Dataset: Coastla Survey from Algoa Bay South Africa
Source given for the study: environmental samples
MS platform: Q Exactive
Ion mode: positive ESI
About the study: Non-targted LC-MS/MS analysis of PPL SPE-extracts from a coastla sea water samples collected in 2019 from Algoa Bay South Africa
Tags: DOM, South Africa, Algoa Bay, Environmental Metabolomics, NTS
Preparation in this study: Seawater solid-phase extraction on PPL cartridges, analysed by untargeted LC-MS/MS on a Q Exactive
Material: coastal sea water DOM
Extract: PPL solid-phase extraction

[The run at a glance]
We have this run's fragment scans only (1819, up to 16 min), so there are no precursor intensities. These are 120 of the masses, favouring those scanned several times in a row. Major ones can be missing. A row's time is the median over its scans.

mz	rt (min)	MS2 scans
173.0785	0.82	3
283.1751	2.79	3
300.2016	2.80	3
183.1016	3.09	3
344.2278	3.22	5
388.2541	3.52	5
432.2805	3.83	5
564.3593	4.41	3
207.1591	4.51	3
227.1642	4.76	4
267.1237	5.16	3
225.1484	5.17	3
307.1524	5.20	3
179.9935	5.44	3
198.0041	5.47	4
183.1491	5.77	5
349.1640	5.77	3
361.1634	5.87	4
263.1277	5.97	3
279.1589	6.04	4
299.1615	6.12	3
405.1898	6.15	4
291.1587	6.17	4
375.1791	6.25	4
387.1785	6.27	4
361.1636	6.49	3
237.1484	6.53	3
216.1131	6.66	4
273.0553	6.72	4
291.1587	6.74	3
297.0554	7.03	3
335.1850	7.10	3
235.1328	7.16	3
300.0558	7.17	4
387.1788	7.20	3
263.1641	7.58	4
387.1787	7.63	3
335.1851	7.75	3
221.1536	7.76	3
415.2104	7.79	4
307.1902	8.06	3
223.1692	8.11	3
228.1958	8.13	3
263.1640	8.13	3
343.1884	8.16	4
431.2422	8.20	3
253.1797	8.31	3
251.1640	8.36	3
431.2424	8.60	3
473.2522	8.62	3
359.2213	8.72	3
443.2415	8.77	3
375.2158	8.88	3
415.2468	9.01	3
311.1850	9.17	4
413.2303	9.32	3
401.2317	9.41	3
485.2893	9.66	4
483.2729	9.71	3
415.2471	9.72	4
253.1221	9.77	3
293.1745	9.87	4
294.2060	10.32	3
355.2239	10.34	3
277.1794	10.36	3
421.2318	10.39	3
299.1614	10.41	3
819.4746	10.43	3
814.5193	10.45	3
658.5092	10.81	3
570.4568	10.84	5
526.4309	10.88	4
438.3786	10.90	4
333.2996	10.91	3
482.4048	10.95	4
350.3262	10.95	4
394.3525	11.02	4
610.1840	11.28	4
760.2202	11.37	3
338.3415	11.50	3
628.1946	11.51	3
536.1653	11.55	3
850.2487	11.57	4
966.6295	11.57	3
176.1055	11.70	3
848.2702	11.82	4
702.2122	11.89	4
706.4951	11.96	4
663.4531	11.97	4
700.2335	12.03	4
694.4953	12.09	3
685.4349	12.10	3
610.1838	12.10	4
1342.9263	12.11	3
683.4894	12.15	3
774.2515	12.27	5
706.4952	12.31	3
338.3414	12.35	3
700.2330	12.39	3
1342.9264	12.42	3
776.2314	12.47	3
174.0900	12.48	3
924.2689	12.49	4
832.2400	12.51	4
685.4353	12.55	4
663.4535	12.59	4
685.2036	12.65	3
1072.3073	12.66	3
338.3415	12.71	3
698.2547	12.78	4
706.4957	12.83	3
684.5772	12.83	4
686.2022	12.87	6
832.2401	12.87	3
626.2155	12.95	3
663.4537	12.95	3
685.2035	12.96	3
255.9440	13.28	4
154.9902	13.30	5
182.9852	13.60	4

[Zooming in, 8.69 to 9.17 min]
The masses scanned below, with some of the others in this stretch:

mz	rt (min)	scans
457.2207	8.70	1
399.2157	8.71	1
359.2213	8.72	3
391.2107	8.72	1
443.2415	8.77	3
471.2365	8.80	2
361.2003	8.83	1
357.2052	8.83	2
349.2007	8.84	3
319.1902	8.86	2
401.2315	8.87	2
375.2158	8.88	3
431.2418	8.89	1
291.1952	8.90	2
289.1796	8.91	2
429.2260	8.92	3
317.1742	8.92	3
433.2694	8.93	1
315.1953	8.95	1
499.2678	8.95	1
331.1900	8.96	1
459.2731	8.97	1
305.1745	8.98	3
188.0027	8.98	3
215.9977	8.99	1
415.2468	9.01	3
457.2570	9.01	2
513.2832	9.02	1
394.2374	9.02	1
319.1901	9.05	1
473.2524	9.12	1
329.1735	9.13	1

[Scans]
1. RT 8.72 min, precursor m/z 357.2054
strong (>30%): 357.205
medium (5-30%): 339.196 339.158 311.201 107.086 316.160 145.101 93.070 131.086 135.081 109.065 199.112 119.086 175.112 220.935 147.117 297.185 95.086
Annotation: The ion is C22H29O4+. Estimated probability 0.96.
Assigned peaks:
  93.070 C7H9+
  95.086 C7H11+
  107.086 C8H11+
  109.065 C7H9O+
  119.086 C9H11+
  131.086 C10H11+
  147.117 C11H15+
  175.112 C12H15O+
  199.112 C14H15O+
  297.185 C20H25O2+
  311.201 C21H27O2+
  339.196 C22H27O3+
  357.205 C22H29O4+ precursor

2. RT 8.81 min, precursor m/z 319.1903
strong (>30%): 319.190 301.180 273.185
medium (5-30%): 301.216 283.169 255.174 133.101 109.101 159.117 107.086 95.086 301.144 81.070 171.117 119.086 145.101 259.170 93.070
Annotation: The ion is C19H27O4+. Estimated probability 1.00.
Assigned peaks:
  81.070 C6H9+
  93.070 C7H9+
  95.086 C7H11+
  107.086 C8H11+
  109.101 C8H13+
  119.086 C9H11+
  171.117 C13H15+
  259.170 C17H23O2+
  273.185 C18H25O2+
  283.169 C19H23O2+
  301.180 C19H25O3+
  319.190 C19H27O4+ precursor

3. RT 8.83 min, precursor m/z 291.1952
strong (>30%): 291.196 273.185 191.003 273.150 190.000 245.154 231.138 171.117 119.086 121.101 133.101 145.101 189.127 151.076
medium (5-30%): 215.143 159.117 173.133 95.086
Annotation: The ion is C18H27O3+. Estimated probability 0.99.
Assigned peaks:
  95.086 C7H11+
  119.086 C9H11+
  151.076 C9H11O2+
  171.117 C13H15+
  173.133 C13H17+
  189.127 C13H17O+
  215.143 C15H19O+
  231.138 C15H19O2+
  245.154 C16H21O2+
  273.185 C18H25O2+
  291.196 C18H27O3+ precursor

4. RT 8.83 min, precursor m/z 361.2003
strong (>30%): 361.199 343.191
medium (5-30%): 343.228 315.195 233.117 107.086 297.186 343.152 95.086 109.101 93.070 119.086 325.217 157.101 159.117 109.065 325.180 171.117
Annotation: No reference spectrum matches. Formula: undetermined. Mass differences fit H2O to 343.191, 2 H2O to 325.180, CH2O2 to 315.195, CH2O2 + H2O to 297.186. By mass alone: 171.117 C13H15+, 157.101 C12H13+, 119.086 C9H11+, 109.101 C8H13+, 109.065 C7H9O+, 107.086 C8H11+, 95.086 C7H11+, 93.070 C7H9+.

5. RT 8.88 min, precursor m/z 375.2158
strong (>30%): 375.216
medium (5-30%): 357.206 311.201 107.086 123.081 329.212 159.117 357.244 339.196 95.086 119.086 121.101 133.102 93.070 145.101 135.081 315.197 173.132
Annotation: The ion is C22H31O5+. Estimated probability 0.98.
Assigned peaks:
  93.070 C7H9+
  95.086 C7H11+
  107.086 C8H11+
  119.086 C9H11+
  123.081 C8H11O+
  173.132 C13H17+
  311.201 C21H27O2+
  315.197 C20H27O3+
  329.212 C21H29O3+
  339.196 C22H27O3+
  357.206 C22H29O4+
  375.216 C22H31O5+ precursor

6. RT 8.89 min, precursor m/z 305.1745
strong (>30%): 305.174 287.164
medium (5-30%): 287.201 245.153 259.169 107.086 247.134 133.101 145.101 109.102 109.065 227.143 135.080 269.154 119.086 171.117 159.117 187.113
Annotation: The ion is C18H25O4+. Estimated probability 1.00.
Assigned peaks:
  107.086 C8H11+
  109.065 C7H9O+
  109.102 C8H13+
  119.086 C9H11+
  171.117 C13H15+
  187.113 C13H15O+
  227.143 C16H19O+
  247.134 C15H19O3+
  259.169 C17H23O2+
  269.154 C18H21O2+
  287.164 C18H23O3+
  305.174 C18H25O4+ precursor

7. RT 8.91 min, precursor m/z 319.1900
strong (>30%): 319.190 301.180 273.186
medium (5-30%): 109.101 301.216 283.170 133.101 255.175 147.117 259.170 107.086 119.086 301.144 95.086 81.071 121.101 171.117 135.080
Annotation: The ion is C19H27O4+. Estimated probability 1.00.
Assigned peaks:
  81.071 C6H9+
  95.086 C7H11+
  107.086 C8H11+
  109.101 C8H13+
  119.086 C9H11+
  147.117 C11H15+
  171.117 C13H15+
  255.175 C18H23O+
  259.170 C17H23O2+
  273.186 C18H25O2+
  283.170 C19H23O2+
  301.180 C19H25O3+
  319.190 C19H27O4+ precursor

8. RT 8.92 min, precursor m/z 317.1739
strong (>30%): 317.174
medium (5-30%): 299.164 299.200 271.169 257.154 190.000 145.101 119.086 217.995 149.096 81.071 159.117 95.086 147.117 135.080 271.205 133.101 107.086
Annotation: Likely formula C19H24O4 ([M+H]+, ion C19H25O4+). Estimated probability 0.71.
Assigned peaks:
  81.071 C6H9+
  95.086 C7H11+
  107.086 C8H11+
  119.086 C9H11+
  147.117 C11H15+
  149.096 C10H13O+
  257.154 C17H21O2+
  271.169 C18H23O2+
  299.164 C19H23O3+
  317.174 C19H25O4+ precursor

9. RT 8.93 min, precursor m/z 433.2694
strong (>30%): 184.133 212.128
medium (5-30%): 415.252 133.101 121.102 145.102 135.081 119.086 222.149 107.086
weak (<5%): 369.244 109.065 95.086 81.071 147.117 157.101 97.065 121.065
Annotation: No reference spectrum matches. Formula candidates: C24H37N2O5+ 0.74. Assuming C24H37N2O5+: peaks explained: 222.149 C13H20NO2+, 212.128 C11H18NO3+, 184.133 C10H18NO2+, 157.101 C12H13+, 147.117 C11H15+, 121.065 C8H9O+, 119.086 C9H11+, 109.065 C7H9O+, 107.086 C8H11+, 97.065 C6H9O+, 95.086 C7H11+, 81.071 C6H9+.

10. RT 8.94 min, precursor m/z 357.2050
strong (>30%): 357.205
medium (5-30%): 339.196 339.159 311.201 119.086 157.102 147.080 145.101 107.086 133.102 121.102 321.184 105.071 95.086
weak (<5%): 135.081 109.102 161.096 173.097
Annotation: Best ion formula, uncertain: C22H29O4+. A better scan would help confirm this. Estimated probability 0.64.
Assigned peaks:
  95.086 C7H11+
  105.071 C8H9+
  107.086 C8H11+
  109.102 C8H13+
  119.086 C9H11+
  147.080 C10H11O+
  157.102 C12H13+
  161.096 C11H13O+
  173.097 C12H13O+
  311.201 C21H27O2+
  339.196 C22H27O3+
  357.205 C22H29O4+ precursor

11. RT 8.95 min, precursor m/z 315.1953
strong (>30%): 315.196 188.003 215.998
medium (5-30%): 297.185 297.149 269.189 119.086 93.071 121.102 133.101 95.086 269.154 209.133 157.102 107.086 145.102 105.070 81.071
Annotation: The ion is C20H27O3+. Estimated probability 1.00.
Candidates for C20H26O3 [M+H]+, with the chance of each:
  4-Oxoretinoic acid, CC(C=CC1=C(C)C(=O)CCC1(C)C)=CC=CC(C)=CC(=O)O (0.12)
  none of these (0.88)
Assigned peaks:
  81.071 C6H9+
  93.071 C7H9+
  95.086 C7H11+
  105.070 C8H9+
  107.086 C8H11+
  119.086 C9H11+
  157.102 C12H13+
  209.133 C16H17+
  269.154 C18H21O2+
  297.185 C20H25O2+
  315.196 C20H27O3+ precursor

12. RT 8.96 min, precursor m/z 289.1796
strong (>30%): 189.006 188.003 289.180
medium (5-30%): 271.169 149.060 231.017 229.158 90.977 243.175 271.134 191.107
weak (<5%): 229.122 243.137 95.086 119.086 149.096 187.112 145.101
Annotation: The ion is C18H25O3+. Much of the strong signal is not assigned to this ion.

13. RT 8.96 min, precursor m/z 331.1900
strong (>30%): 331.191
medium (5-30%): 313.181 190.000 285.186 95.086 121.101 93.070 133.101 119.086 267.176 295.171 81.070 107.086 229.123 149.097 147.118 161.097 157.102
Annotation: The ion is C20H27O4+. Estimated probability 0.99.
Assigned peaks:
  81.070 C6H9+
  93.070 C7H9+
  95.086 C7H11+
  107.086 C8H11+
  119.086 C9H11+
  147.118 C11H15+
  149.097 C10H13O+
  157.102 C12H13+
  161.097 C11H13O+
  229.123 C15H17O2+
  285.186 C19H25O2+
  295.171 C20H23O2+
  313.181 C20H25O3+
  331.191 C20H27O4+ precursor

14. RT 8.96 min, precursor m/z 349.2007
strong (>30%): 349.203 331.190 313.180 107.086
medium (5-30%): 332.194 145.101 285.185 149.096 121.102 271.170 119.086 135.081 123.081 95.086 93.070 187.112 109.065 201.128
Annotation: Likely formula C20H28O5 ([M+H]+, ion C20H29O5+). Estimated probability 0.89.
Assigned peaks:
  93.070 C7H9+
  95.086 C7H11+
  107.086 C8H11+
  109.065 C7H9O+
  119.086 C9H11+
  123.081 C8H11O+
  149.096 C10H13O+
  187.112 C13H15O+
  201.128 C14H17O+
  271.170 C18H23O2+
  285.185 C19H25O2+
  313.180 C20H25O3+
  349.203 C20H29O5+ precursor

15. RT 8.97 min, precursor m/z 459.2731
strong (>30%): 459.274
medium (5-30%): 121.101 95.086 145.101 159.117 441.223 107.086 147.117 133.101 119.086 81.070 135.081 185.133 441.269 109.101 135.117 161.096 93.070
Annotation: Best ion formula, uncertain: C27H39O6+. Estimated probability 0.74.
Assigned peaks:
  81.070 C6H9+
  93.070 C7H9+
  95.086 C7H11+
  107.086 C8H11+
  109.101 C8H13+
  119.086 C9H11+
  135.117 C10H15+
  147.117 C11H15+
  161.096 C11H13O+
  185.133 C14H17+
  459.274 C27H39O6+ precursor

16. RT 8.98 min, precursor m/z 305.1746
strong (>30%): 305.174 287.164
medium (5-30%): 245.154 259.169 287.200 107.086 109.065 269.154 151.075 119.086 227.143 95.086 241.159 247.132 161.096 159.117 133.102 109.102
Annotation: The ion is C18H25O4+. Estimated probability 1.00.
Assigned peaks:
  95.086 C7H11+
  107.086 C8H11+
  109.065 C7H9O+
  109.102 C8H13+
  119.086 C9H11+
  151.075 C9H11O2+
  161.096 C11H13O+
  227.143 C16H19O+
  241.159 C17H21O+
  245.154 C16H21O2+
  259.169 C17H23O2+
  269.154 C18H21O2+
  287.164 C18H23O3+
  305.174 C18H25O4+ precursor

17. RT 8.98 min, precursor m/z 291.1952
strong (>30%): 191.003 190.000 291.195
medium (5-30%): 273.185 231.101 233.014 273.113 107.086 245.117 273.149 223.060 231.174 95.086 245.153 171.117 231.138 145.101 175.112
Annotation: Best ion formula, uncertain: C18H27O3+. Much of the strong signal is not assigned to this ion.

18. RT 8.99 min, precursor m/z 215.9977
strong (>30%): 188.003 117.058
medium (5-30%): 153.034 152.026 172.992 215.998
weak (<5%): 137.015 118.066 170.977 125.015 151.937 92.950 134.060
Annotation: The ion is C9H8Cl2NO+. Estimated probability 0.99.
Assigned peaks:
  117.058 C8H7N+•
  152.026 C8H7ClN+
  153.034 C8H8ClN+•
  172.992 C8H7Cl2+
  188.003 C8H8Cl2N+
  215.998 C9H8Cl2NO+ precursor

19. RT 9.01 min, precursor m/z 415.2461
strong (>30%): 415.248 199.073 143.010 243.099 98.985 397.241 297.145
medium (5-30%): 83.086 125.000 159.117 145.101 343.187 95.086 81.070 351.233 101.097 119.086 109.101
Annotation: [M+H]+ of C18H39O8P; probably bis(2-butoxyethyl) 2-(3-hydroxybutoxy)ethyl phosphate, CCCCOCCOP(=O)(OCCOCCCC)OCCOCCC(C)O or a near isomer. Estimated probability 0.77.
Assigned peaks:
  81.070 C6H9+
  83.086 C6H11+
  95.086 C7H11+
  98.985 H4O4P+
  101.097 C6H13O+
  109.101 C8H13+
  119.086 C9H11+
  125.000 C2H6O4P+
  143.010 C2H8O5P+
  199.073 C6H16O5P+
  243.099 C8H20O6P+
  415.248 C18H40O8P+ precursor

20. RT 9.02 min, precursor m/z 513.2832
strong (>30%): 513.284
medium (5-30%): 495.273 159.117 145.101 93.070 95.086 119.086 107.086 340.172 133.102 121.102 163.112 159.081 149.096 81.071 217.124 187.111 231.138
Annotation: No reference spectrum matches. Formula: undetermined. Mass differences fit H2O to 495.273. By mass alone: 163.112 C11H15O+, 149.096 C10H13O+, 119.086 C9H11+, 107.086 C8H11+, 95.086 C7H11+, 93.070 C7H9+.

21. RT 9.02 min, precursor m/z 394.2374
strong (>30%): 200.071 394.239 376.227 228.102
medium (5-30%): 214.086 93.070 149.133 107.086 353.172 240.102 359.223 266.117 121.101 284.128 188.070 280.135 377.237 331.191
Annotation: Likely formula C25H31NO3 ([M+H]+, ion C25H32NO3+). Estimated probability 0.76.
Assigned peaks:
  93.070 C7H9+
  107.086 C8H11+
  149.133 C11H17+
  188.070 C11H10NO2+
  200.071 C12H10NO2+
  214.086 C13H12NO2+
  228.102 C14H14NO2+
  240.102 C15H14NO2+
  280.135 C18H18NO2+
  284.128 C17H18NO3+
  376.227 C25H30NO2+
  394.239 C25H32NO3+ precursor

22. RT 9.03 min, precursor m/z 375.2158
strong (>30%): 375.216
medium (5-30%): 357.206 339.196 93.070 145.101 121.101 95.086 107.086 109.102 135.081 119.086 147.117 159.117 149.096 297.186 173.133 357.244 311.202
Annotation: The ion is C22H31O5+. Estimated probability 0.98.
Assigned peaks:
  93.070 C7H9+
  95.086 C7H11+
  107.086 C8H11+
  109.102 C8H13+
  119.086 C9H11+
  147.117 C11H15+
  149.096 C10H13O+
  173.133 C13H17+
  297.186 C20H25O2+
  311.202 C21H27O2+
  339.196 C22H27O3+
  357.206 C22H29O4+
  375.216 C22H31O5+ precursor

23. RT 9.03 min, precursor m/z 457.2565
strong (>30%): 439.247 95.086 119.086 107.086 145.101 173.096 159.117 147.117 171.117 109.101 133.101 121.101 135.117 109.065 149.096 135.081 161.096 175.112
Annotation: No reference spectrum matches. Formula candidates: C20H42O9P+ 0.85; C25H38NaO6+ 0.12. Top candidate: [M+H]+ of C20H41O9P. Assuming C20H42O9P+: assigned ions: 439.247 C20H40O8P+, 175.112 C12H15O+, 173.096 C12H13O+, 171.117 C13H15+, 161.096 C11H13O+, 149.096 C10H13O+, 147.117 C11H15+, 135.117 C10H15+, 119.086 C9H11+, 109.101 C8H13+, 109.065 C7H9O+, 107.086 C8H11+, 95.086 C7H11+. Mass differences fit H2O to 439.247.

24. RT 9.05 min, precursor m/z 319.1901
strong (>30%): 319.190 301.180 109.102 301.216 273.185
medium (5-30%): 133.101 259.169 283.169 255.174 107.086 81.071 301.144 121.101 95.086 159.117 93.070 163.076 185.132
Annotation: The ion is C19H27O4+. Estimated probability 1.00.
Assigned peaks:
  81.071 C6H9+
  93.070 C7H9+
  95.086 C7H11+
  107.086 C8H11+
  109.102 C8H13+
  163.076 C10H11O2+
  259.169 C17H23O2+
  273.185 C18H25O2+
  283.169 C19H23O2+
  301.180 C19H25O3+
  319.190 C19H27O4+ precursor

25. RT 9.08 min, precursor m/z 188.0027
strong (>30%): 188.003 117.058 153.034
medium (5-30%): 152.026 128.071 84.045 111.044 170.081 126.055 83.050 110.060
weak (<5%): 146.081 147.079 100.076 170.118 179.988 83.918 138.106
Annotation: Best ion formula, uncertain: C8H8Cl2N+. The call may need more than this one scan.

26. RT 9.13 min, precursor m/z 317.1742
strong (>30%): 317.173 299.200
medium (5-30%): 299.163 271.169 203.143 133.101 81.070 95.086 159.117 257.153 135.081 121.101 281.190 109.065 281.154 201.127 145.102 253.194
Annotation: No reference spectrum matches. Formula: undetermined. Mass differences fit H2O to 299.163, 2 H2O to 281.154, CH2O2 to 271.169, C2H4O2 to 257.153. By mass alone: 109.065 C7H9O+, 95.086 C7H11+, 81.070 C6H9+.

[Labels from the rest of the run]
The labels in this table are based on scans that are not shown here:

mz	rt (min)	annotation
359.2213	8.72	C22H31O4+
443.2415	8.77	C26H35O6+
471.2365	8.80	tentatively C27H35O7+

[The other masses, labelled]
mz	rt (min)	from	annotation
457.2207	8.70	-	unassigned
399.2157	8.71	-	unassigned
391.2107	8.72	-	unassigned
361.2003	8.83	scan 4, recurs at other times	unassigned (perhaps background, or a peak's tail)
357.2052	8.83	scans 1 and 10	C22H29O4+
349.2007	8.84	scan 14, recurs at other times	probably C20H28O5 [M+H]+ (perhaps background, or a peak's tail)
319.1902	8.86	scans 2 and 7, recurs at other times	C19H27O4+ (perhaps background, or a peak's tail)
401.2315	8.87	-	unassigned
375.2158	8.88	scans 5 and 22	C22H31O5+
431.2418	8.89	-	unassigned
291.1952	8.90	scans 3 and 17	C18H27O3+
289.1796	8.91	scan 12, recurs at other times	probably C18H25O3+ (the spectrum may be mixed) (perhaps background, or a peak's tail)
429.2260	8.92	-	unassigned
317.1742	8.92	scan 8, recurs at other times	probably C19H24O4 [M+H]+ (perhaps background, or a peak's tail)
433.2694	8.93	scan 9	unassigned
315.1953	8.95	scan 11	C20H27O3+
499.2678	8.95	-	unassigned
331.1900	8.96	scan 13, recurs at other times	C20H27O4+ (perhaps background, or a peak's tail)
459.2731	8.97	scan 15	tentatively C27H39O6+
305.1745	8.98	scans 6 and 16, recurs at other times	C18H25O4+ (perhaps background, or a peak's tail)
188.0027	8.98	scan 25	tentatively C8H8Cl2N+
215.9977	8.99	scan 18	C9H8Cl2NO+
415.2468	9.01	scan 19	likely bis(2-butoxyethyl) 2-(3-hydroxybutoxy)ethyl phosphate or an isomer, C18H39O8P [M+H]+, usually a lab contaminant
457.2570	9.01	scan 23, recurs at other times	unassigned (perhaps background, or a peak's tail)
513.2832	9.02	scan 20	unassigned
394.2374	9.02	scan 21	probably C25H31NO3 [M+H]+
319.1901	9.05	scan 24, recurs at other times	C19H27O4+ (perhaps background, or a peak's tail)
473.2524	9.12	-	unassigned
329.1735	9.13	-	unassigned